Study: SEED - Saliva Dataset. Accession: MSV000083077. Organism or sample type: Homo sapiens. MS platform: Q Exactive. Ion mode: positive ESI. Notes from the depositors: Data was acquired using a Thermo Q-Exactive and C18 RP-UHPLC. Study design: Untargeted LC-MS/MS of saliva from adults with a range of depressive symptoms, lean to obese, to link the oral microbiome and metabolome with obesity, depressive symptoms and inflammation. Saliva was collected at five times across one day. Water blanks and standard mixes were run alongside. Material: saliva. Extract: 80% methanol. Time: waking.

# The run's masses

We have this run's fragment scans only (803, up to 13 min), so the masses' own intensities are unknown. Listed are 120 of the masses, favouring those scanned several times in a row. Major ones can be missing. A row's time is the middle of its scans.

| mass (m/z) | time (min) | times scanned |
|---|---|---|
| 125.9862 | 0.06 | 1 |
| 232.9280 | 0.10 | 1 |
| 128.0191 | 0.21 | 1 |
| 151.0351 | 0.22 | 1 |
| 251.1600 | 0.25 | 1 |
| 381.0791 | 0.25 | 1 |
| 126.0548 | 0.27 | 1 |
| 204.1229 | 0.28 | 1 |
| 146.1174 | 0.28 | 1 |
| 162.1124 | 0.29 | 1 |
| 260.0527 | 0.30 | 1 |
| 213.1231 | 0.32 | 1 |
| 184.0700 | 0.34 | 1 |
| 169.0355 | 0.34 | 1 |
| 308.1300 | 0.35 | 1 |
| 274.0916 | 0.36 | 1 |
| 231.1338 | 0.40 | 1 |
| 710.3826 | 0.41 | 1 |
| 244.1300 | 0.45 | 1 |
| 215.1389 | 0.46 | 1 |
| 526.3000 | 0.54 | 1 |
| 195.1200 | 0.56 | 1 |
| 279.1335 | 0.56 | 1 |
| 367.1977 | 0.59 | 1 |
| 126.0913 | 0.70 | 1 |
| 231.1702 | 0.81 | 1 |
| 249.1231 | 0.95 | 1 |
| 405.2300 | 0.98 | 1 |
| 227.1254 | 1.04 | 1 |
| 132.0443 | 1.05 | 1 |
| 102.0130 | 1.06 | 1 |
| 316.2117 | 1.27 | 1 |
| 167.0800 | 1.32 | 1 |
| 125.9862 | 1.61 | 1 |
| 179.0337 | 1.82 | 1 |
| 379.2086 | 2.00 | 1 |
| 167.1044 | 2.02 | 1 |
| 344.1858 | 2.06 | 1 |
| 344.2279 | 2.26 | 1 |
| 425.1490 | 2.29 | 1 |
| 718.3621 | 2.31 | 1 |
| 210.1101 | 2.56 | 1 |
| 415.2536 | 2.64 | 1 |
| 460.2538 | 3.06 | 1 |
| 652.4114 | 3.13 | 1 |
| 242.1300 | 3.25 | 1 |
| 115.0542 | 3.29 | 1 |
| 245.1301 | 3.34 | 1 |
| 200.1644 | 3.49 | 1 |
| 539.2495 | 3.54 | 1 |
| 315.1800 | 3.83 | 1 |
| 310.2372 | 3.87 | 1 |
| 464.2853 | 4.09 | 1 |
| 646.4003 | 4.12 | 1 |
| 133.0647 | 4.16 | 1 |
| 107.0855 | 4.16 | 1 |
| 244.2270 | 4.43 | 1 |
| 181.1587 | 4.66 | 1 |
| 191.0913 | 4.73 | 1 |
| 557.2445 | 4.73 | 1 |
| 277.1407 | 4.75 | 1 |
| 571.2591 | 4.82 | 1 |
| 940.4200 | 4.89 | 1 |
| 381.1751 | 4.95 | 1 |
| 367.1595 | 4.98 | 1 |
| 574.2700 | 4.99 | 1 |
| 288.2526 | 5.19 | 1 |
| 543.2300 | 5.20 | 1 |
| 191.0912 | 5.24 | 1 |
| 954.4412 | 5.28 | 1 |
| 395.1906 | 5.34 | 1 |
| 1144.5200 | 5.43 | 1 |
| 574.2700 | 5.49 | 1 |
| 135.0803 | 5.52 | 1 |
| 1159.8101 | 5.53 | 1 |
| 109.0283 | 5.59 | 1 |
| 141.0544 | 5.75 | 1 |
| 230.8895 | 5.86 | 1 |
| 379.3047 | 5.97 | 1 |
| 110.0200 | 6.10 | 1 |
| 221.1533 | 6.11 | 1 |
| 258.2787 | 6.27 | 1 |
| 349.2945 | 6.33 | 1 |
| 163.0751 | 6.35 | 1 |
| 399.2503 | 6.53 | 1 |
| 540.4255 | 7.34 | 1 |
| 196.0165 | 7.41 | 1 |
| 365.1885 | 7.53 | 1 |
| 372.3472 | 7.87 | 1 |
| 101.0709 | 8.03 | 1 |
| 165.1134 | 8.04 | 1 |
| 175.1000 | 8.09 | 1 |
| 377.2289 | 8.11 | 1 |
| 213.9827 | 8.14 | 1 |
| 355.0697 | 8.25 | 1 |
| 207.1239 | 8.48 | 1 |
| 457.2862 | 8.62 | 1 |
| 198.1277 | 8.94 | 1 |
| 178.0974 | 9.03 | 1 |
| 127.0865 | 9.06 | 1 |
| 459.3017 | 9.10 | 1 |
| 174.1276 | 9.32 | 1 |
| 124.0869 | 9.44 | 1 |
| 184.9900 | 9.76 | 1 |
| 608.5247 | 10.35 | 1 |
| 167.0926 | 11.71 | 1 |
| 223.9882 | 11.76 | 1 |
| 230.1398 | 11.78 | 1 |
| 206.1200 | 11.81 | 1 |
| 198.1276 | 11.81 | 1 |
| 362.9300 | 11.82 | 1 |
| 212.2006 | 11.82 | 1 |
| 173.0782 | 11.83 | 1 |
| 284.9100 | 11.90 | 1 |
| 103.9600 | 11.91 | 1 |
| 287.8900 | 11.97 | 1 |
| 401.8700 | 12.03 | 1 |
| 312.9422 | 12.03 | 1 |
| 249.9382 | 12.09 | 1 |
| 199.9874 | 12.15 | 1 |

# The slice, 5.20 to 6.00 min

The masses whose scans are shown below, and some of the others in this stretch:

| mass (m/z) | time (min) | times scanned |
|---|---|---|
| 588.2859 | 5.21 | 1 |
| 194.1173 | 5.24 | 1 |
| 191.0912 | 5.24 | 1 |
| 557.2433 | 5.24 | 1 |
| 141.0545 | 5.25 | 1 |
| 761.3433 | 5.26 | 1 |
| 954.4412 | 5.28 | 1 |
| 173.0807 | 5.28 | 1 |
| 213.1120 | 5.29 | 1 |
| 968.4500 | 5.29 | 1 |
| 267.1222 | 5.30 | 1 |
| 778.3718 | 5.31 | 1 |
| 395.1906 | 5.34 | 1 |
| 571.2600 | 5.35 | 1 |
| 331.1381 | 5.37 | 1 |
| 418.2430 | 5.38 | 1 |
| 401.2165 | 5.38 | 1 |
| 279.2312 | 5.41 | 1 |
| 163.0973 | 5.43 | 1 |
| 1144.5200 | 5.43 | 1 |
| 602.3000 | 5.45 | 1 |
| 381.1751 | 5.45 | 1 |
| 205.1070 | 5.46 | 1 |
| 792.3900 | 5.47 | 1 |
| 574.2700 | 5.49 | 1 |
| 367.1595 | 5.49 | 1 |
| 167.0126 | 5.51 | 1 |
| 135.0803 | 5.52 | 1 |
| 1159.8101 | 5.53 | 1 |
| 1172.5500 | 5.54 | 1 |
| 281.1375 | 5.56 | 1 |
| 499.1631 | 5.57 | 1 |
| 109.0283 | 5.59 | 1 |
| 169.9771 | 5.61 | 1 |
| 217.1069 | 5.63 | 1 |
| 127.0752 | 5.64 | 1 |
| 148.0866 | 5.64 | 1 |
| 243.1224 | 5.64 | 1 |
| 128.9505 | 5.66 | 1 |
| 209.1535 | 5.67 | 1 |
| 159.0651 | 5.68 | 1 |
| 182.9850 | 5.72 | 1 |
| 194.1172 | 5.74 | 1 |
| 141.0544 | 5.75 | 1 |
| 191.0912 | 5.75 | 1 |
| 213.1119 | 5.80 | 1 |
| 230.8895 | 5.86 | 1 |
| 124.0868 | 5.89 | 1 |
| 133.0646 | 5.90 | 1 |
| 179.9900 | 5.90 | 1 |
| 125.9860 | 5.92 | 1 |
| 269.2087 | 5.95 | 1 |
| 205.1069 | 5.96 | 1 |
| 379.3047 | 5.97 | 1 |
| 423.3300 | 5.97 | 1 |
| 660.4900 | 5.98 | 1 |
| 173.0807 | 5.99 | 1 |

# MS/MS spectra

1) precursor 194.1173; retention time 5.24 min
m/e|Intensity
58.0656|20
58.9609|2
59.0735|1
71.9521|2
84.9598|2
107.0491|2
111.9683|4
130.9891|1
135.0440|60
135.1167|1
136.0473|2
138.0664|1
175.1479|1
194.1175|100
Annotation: [M]+ of C11H16NO2; best candidate, uncertain: (4-carboxyphenyl)methyl-trimethylazanium, C[N+](C)(C)Cc1ccc(C(=O)O)cc1.
Candidates for C11H16NO2 [M]+, with the chance of each:
  (4-carboxyphenyl)methyl-trimethylazanium, C[N+](C)(C)Cc1ccc(C(=O)O)cc1, p=0.56
  (3-carboxyphenyl)methyl-trimethylazanium, C[N+](C)(C)Cc1cccc(C(=O)O)c1, p=0.06
  other, p=0.38
Peak assignments:
  58.0656 C3H8N+
  135.0440 C8H7O2+ (C3H9N lost)
  194.1175 C11H16NO2+ (precursor)

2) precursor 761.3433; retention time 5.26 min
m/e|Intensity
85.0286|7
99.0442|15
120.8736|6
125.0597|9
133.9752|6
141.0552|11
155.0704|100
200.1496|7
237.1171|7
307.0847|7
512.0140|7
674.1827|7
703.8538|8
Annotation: Tentative composition C32H57O20+. Another ion of the same compound would help confirm this.
Peak assignments:
  85.0286 C4H5O2+
  99.0442 C5H7O2+
  125.0597 C7H9O2+
  141.0552 C7H9O3+
  155.0704 C8H11O3+

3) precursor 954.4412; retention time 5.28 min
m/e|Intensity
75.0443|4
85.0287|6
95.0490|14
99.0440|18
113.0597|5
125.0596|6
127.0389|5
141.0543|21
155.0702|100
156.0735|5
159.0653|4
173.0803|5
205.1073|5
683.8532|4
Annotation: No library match. Formula: undetermined. Low-mass fragments fit 155.0702 C8H11O3+, 141.0543 C7H9O3+, 125.0596 C7H9O2+, 113.0597 C6H9O2+, 99.0440 C5H7O2+, 95.0490 C6H7O+, 85.0287 C4H5O2+.

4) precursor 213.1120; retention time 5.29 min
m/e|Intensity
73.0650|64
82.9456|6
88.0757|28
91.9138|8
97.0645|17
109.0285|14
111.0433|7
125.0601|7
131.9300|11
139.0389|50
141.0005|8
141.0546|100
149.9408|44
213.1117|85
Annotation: C11H17O4+; most likely C11H16O4 as [M+H]+. No structure assigned. This scan alone may not settle the call.
Peak assignments:
  73.0650 C4H9O+
  97.0645 C6H9O+
  109.0285 C6H5O2+
  111.0433 C6H7O2+
  125.0601 C7H9O2+ (C4H8O2 lost)
  139.0389 C7H7O3+ (C4H10O lost)
  141.0546 C7H9O3+ (C4H8O lost)
  213.1117 C11H17O4+ (precursor)

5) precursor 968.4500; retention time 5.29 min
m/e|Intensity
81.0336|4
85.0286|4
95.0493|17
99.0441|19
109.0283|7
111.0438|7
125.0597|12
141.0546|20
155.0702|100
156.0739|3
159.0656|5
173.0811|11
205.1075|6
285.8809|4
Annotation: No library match. Formula: undetermined. Low-mass fragments fit 155.0702 C8H11O3+, 141.0546 C7H9O3+, 125.0597 C7H9O2+, 111.0438 C6H7O2+, 109.0283 C6H5O2+, 99.0441 C5H7O2+, 95.0493 C6H7O+.

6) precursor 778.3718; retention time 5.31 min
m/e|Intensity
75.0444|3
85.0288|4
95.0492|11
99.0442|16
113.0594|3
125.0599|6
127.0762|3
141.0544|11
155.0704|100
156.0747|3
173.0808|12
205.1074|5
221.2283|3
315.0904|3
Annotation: Tentative composition C32H60NO20+.
Peak assignments:
  95.0492 C6H7O+
  99.0442 C5H7O2+
  125.0599 C7H9O2+
  141.0544 C7H9O3+
  155.0704 C8H11O3+
  173.0808 C8H13O4+
  205.1074 C9H17O5+

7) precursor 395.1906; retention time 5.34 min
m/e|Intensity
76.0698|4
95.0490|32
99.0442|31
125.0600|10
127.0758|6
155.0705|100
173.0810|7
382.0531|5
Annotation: C17H31O10+; most likely C17H30O10 as [M+H]+. No structure assigned. This scan alone may not settle the call.
Candidates for C17H30O10 [M+H]+, with the chance of each:
  COCC1OC(OC2C3COC(O3)C(OC)C2OC)C(OC)C(OC)C1O (in silico), p=0.08
  COCC1OC(OC2C3COC(O3)C(O)C2OC)C(OC)C(OC)C1OC (in silico), p=0.03
  COCC1OC(OC2C=C(OC)C(O)OC2CO)C(OC)C(OC)C1OC, p=0.03
  other, p=0.86
Peak assignments:
  95.0490 C6H7O+
  99.0442 C5H7O2+
  125.0600 C7H9O2+
  127.0758 C7H11O2+
  155.0705 C8H11O3+
  173.0810 C8H13O4+

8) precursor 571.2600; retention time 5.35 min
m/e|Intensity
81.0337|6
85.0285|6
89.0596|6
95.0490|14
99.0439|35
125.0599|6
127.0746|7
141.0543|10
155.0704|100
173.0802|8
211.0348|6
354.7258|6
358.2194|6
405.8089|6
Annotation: C24H43O15+; most likely C24H42O15 as [M+H]+. No structure assigned.
Candidates for C24H44O16 [M+H-H2O]+, with the chance of each:
  COCC1OC(OC2C(COC)OC(OC3C(COC)OC(O)C(OC)C3O)C(OC)C2O)C(OC)C(O)C1O, p=0.14
  COCC1OC(OC2C(COC)OC(OC3C(COC)OC(O)C(O)C3OC)C(O)C2OC)C(O)C(OC)C1O, p=0.06
  COC1C(O)OC(CO)C(OC2OC(CO)C(OC3OC(CO)C(O)C(OC)C3OC)C(OC)C2OC)C1OC, p=0.04
  other, p=0.76
Peak assignments:
  81.0337 C5H5O+
  85.0285 C4H5O2+
  89.0596 C4H9O2+
  95.0490 C6H7O+
  99.0439 C5H7O2+
  125.0599 C7H9O2+
  127.0746 C7H11O2+
  141.0543 C7H9O3+
  155.0704 C8H11O3+
  173.0802 C8H13O4+

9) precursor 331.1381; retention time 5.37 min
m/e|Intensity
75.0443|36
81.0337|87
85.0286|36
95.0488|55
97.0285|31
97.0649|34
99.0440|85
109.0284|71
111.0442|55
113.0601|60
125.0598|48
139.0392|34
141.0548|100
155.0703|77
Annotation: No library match. Candidate ion formulas, none certain: C15H23O8+, score 0.89. If right, neutral C15H22O8, [M+H]+. Under C15H23O8+: fragments: 155.0703 C8H11O3+, 141.0548 C7H9O3+, 139.0392 C7H7O3+, 125.0598 C7H9O2+, 113.0601 C6H9O2+, 111.0442 C6H7O2+, 109.0284 C6H5O2+, 99.0440 C5H7O2+, 97.0649 C6H9O+, 97.0285 C5H5O2+, 95.0488 C6H7O+, 85.0286 C4H5O2+, 81.0337 C5H5O+, 75.0443 C3H7O2+.

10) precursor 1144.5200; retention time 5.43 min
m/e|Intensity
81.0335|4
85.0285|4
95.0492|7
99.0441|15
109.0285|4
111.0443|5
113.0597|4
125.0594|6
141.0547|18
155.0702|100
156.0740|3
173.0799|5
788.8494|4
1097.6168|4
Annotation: Tentative composition C54H82NO25+. Another ion of the same compound would help confirm this.
Peak assignments:
  85.0285 C4H5O2+
  95.0492 C6H7O+
  99.0441 C5H7O2+
  109.0285 C6H5O2+
  111.0443 C6H7O2+
  125.0594 C7H9O2+
  141.0547 C7H9O3+
  155.0702 C8H11O3+
  173.0799 C8H13O4+

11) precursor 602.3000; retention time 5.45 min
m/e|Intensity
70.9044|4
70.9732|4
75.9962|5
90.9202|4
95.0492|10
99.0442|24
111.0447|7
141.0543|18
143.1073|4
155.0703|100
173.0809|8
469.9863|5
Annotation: C25H48NO15+; most likely C25H44O15 as [M+NH4]+. No structure assigned.
Peak assignments:
  95.0492 C6H7O+
  99.0442 C5H7O2+
  111.0447 C6H7O2+
  141.0543 C7H9O3+
  143.1073 C8H15O2+
  155.0703 C8H11O3+
  173.0809 C8H13O4+

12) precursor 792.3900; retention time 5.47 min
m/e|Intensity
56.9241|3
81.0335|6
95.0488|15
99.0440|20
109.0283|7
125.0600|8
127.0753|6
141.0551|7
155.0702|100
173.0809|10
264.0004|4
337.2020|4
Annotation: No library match. Formula: undetermined. Low-mass fragments fit 173.0809 C8H13O4+, 155.0702 C8H11O3+, 141.0551 C7H9O3+, 127.0753 C7H11O2+, 125.0600 C7H9O2+, 109.0283 C6H5O2+, 99.0440 C5H7O2+, 81.0335 C5H5O+.

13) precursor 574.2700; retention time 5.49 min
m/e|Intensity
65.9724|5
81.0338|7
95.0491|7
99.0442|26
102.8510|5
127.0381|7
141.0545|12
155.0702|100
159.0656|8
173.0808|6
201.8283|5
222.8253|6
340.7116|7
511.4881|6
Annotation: C23H44NO15+; most likely C23H40O15 as [M+NH4]+. No structure assigned.
Peak assignments:
  81.0338 C5H5O+
  95.0491 C6H7O+
  99.0442 C5H7O2+
  127.0381 C6H7O3+
  141.0545 C7H9O3+
  155.0702 C8H11O3+
  159.0656 C7H11O4+
  173.0808 C8H13O4+

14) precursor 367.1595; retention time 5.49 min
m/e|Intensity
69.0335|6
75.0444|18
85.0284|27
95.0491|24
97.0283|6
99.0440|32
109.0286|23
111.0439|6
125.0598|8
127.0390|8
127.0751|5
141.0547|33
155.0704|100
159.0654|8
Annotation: Tentative composition C15H27O10+.
Peak assignments:
  69.0335 C4H5O+
  75.0444 C3H7O2+
  85.0284 C4H5O2+
  95.0491 C6H7O+
  97.0283 C5H5O2+
  99.0440 C5H7O2+
  109.0286 C6H5O2+
  111.0439 C6H7O2+
  125.0598 C7H9O2+
  127.0390 C6H7O3+
  127.0751 C7H11O2+
  141.0547 C7H9O3+
  155.0704 C8H11O3+
  159.0654 C7H11O4+

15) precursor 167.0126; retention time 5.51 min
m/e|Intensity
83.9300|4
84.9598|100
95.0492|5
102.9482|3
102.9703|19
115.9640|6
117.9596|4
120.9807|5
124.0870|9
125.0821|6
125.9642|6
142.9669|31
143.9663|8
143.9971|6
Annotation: Likely inorganic or metal-containing ion.

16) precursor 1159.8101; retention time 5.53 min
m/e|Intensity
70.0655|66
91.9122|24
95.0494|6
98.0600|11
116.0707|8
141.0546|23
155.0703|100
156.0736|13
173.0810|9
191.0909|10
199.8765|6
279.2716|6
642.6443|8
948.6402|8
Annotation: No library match. Formula: undetermined. Low-mass fragments fit 173.0810 C8H13O4+, 155.0703 C8H11O3+, 141.0546 C7H9O3+, 116.0707 C5H10NO2+, 98.0600 C5H8NO+, 95.0494 C6H7O+, 70.0655 C4H8N+. Commonly read as 70.0655 (proline immonium), though other structures fit.

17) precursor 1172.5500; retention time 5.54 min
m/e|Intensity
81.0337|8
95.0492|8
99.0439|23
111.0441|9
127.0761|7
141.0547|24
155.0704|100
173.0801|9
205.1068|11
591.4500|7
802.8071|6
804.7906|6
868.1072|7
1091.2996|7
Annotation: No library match. Formula: undetermined. Low-mass fragments fit 155.0704 C8H11O3+, 141.0547 C7H9O3+, 111.0441 C6H7O2+, 99.0439 C5H7O2+, 95.0492 C6H7O+, 81.0337 C5H5O+.

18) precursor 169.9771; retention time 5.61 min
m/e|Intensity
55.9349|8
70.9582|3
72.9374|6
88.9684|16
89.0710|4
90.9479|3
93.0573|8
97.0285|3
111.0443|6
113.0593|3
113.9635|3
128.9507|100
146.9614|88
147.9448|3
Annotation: Likely inorganic or metal-containing ion.

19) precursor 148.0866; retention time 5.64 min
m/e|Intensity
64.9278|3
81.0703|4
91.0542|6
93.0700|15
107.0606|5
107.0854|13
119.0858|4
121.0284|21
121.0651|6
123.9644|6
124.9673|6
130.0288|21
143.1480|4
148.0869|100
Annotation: Tentative composition C8H10N3+.

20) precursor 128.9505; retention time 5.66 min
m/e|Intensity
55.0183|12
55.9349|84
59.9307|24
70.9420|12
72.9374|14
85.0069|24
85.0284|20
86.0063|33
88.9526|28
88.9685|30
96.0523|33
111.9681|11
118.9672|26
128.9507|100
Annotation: Likely inorganic or metal-containing ion. This scan alone may not settle the call.

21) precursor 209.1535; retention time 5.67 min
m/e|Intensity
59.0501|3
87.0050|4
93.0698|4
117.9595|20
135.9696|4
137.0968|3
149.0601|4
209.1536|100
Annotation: Tentative composition C13H21O2+. This scan alone may not settle the call.

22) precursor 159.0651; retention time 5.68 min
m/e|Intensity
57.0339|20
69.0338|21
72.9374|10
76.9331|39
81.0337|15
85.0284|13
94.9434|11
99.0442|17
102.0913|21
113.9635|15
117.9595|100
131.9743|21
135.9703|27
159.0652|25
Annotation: Tentative composition C7H11O4+. Some main peaks are unassigned, so the spectrum may be mixed.

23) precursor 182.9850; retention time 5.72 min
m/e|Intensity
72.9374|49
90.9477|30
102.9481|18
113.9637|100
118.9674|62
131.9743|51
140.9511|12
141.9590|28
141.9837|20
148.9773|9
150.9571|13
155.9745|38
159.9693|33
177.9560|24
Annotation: Likely inorganic or metal-containing ion.

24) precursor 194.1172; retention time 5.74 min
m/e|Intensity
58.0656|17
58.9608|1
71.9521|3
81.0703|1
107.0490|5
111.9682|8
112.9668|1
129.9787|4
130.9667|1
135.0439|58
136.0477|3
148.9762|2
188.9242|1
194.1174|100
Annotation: [M]+ of C11H16NO2; best candidate, uncertain: (4-carboxyphenyl)methyl-trimethylazanium, C[N+](C)(C)Cc1ccc(C(=O)O)cc1.
Candidates for C11H16NO2 [M]+, with the chance of each:
  (4-carboxyphenyl)methyl-trimethylazanium, C[N+](C)(C)Cc1ccc(C(=O)O)cc1, p=0.57
  (3-carboxyphenyl)methyl-trimethylazanium, C[N+](C)(C)Cc1cccc(C(=O)O)c1, p=0.06
  other, p=0.37
Peak assignments:
  58.0656 C3H8N+
  107.0490 C7H7O+ (C4H9NO lost)
  135.0439 C8H7O2+ (C3H9N lost)
  194.1174 C11H16NO2+ (precursor)

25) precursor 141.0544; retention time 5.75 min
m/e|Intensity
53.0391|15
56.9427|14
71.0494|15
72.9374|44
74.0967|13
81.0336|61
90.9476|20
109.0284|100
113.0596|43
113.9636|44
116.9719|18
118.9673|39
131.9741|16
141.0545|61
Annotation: C7H9O3+; most likely C7H8O3 as [M+H]+. No structure assigned.
Peak assignments:
  53.0391 C4H5+ (C3H4O3 lost)
  71.0494 C4H7O+ (C3H2O2 lost)
  81.0336 C5H5O+ (C2H4O2 lost)
  109.0284 C6H5O2+ (CH4O lost)
  113.0596 C6H9O2+ (CO lost)
  141.0545 C7H9O3+ (precursor)

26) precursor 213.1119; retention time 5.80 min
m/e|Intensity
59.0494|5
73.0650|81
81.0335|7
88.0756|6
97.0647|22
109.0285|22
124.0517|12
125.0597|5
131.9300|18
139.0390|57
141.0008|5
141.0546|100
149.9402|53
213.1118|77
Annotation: C11H17O4+; most likely C11H16O4 as [M+H]+. No structure assigned.
Peak assignments:
  59.0494 C3H7O+
  73.0650 C4H9O+
  81.0335 C5H5O+
  97.0647 C6H9O+
  109.0285 C6H5O2+
  124.0517 C7H8O2+•
  125.0597 C7H9O2+ (C4H8O2 lost)
  139.0390 C7H7O3+ (C4H10O lost)
  141.0546 C7H9O3+ (C4H8O lost)
  213.1118 C11H17O4+ (precursor)

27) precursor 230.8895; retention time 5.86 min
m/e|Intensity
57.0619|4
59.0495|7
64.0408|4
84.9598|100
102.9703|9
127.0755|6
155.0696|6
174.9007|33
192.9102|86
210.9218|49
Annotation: Likely inorganic or metal-containing ion.

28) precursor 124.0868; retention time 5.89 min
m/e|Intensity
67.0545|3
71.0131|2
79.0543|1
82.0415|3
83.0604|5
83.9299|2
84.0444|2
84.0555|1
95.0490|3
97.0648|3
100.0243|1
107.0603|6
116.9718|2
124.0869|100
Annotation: Composition C6H10N3+; not identified further.

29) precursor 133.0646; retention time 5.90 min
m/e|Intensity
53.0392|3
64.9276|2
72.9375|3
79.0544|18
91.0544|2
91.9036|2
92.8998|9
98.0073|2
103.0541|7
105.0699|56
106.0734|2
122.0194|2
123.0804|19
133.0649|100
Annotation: C9H9O+; most likely C9H10O2 as [M+H-H2O]+. No structure assigned. Likely class: Benzene and substituted derivatives. This scan alone may not settle the call.
Candidates for C9H10O2 [M+H-H2O]+, with the chance of each:
  3,4-Dimethylbenzoic acid, Cc1ccc(C(=O)O)cc1C, p=0.08
  3,5-dimethylbenzoic acid, Cc1cc(C)cc(C(=O)O)c1, p=0.06
  4-ethylbenzoic-acid, CCc1ccc(C(=O)O)cc1, p=0.06
  other, p=0.80
Peak assignments:
  53.0392 C4H5+ (C5H4O lost)
  79.0544 C6H7+ (C3H2O lost)
  103.0541 C8H7+ (CH2O lost)
  105.0699 C8H9+ (CO lost)
  133.0649 C9H9O+ (precursor)

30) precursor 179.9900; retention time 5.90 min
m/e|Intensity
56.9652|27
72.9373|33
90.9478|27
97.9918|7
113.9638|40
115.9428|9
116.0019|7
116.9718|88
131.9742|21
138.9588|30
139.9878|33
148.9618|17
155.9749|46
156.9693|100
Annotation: Likely inorganic or metal-containing ion.

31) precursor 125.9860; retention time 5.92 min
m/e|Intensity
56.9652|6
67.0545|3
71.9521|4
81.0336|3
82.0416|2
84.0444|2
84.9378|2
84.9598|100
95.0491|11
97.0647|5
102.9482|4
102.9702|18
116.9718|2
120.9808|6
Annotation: Likely inorganic or metal-containing ion.

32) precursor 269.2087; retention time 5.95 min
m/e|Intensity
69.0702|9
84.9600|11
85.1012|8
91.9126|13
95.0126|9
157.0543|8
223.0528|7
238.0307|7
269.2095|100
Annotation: Composition C14H30NaO3+; not identified further. Another ion of the same compound would help confirm this.

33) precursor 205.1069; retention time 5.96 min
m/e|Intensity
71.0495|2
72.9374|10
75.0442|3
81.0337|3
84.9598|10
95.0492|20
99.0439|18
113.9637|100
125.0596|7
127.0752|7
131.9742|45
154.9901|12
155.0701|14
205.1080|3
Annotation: Composition C9H17O5+; not identified further. This scan alone may not settle the call. Some main peaks are unassigned, so the spectrum may be mixed.

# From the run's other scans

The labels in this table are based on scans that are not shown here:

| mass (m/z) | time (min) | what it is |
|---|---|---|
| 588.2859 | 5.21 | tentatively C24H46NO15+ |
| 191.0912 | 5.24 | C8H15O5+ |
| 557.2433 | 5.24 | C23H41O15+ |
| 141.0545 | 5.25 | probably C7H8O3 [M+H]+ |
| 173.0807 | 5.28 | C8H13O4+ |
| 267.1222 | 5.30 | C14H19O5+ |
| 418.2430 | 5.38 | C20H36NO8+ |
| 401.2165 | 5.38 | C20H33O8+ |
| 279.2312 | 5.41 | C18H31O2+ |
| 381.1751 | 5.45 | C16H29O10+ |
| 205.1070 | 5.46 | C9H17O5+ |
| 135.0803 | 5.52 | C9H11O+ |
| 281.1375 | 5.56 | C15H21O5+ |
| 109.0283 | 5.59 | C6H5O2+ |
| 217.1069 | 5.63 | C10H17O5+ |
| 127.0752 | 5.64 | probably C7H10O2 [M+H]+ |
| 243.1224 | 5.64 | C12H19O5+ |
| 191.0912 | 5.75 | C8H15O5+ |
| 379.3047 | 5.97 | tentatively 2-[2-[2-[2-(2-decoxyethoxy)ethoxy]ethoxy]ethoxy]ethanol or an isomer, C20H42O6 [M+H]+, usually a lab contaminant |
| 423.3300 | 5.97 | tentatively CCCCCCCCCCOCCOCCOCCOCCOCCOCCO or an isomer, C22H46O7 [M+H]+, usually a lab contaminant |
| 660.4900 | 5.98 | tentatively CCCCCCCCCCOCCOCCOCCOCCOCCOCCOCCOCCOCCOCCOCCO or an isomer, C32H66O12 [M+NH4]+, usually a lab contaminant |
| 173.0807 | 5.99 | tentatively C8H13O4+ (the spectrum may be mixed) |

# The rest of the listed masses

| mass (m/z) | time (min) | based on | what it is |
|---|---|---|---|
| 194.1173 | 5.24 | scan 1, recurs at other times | tentatively (4-carboxyphenyl)methyl-trimethylazanium, C11H16NO2 [M]+, usually a lab contaminant (perhaps background, or a peak's tail) |
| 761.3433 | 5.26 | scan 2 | tentatively C32H57O20+ |
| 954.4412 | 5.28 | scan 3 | unassigned |
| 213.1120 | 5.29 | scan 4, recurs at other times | probably C11H16O4 [M+H]+ (perhaps background, or a peak's tail) |
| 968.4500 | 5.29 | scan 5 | unassigned |
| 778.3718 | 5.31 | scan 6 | tentatively C32H60NO20+ |
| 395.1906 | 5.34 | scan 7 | probably C17H30O10 [M+H]+ |
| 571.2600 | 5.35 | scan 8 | probably C24H42O15 [M+H]+ |
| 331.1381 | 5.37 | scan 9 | unassigned |
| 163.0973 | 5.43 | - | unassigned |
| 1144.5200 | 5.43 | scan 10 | tentatively C54H82NO25+ |
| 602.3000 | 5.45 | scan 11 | probably C25H44O15 [M+NH4]+ |
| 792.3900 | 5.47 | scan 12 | unassigned |
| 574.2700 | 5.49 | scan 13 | probably C23H40O15 [M+NH4]+ |
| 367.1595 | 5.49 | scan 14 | tentatively C15H27O10+ |
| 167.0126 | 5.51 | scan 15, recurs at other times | probably an inorganic or metal-containing ion (perhaps background, or a peak's tail) |
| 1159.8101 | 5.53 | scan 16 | unassigned |
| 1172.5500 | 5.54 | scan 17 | unassigned |
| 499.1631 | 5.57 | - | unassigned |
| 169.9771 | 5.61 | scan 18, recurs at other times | probably an inorganic or metal-containing ion (perhaps background, or a peak's tail) |
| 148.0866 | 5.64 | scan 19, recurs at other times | tentatively C8H10N3+ (perhaps background, or a peak's tail) |
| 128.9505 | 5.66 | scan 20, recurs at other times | probably an inorganic or metal-containing ion (perhaps background, or a peak's tail) |
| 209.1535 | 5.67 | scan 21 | tentatively C13H21O2+ |
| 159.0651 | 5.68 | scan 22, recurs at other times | tentatively C7H11O4+ (the spectrum may be mixed) (perhaps background, or a peak's tail) |
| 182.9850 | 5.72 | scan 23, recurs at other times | probably an inorganic or metal-containing ion (perhaps background, or a peak's tail) |
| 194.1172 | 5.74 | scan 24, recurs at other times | tentatively (4-carboxyphenyl)methyl-trimethylazanium, C11H16NO2 [M]+, usually a lab contaminant (perhaps background, or a peak's tail) |
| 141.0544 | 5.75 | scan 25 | probably C7H8O3 [M+H]+ |
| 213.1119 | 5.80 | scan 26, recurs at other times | probably C11H16O4 [M+H]+ (perhaps background, or a peak's tail) |
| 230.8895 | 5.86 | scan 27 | probably an inorganic or metal-containing ion |
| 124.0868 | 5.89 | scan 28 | probably C6H10N3+ |
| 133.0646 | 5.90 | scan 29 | probably C9H10O2 [M+H-H2O]+ |
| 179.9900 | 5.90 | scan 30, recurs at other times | probably an inorganic or metal-containing ion (perhaps background, or a peak's tail) |
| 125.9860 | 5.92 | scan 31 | probably an inorganic or metal-containing ion |
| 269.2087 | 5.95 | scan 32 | probably C14H30NaO3+ |
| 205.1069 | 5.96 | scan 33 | probably C9H17O5+ (the spectrum may be mixed) |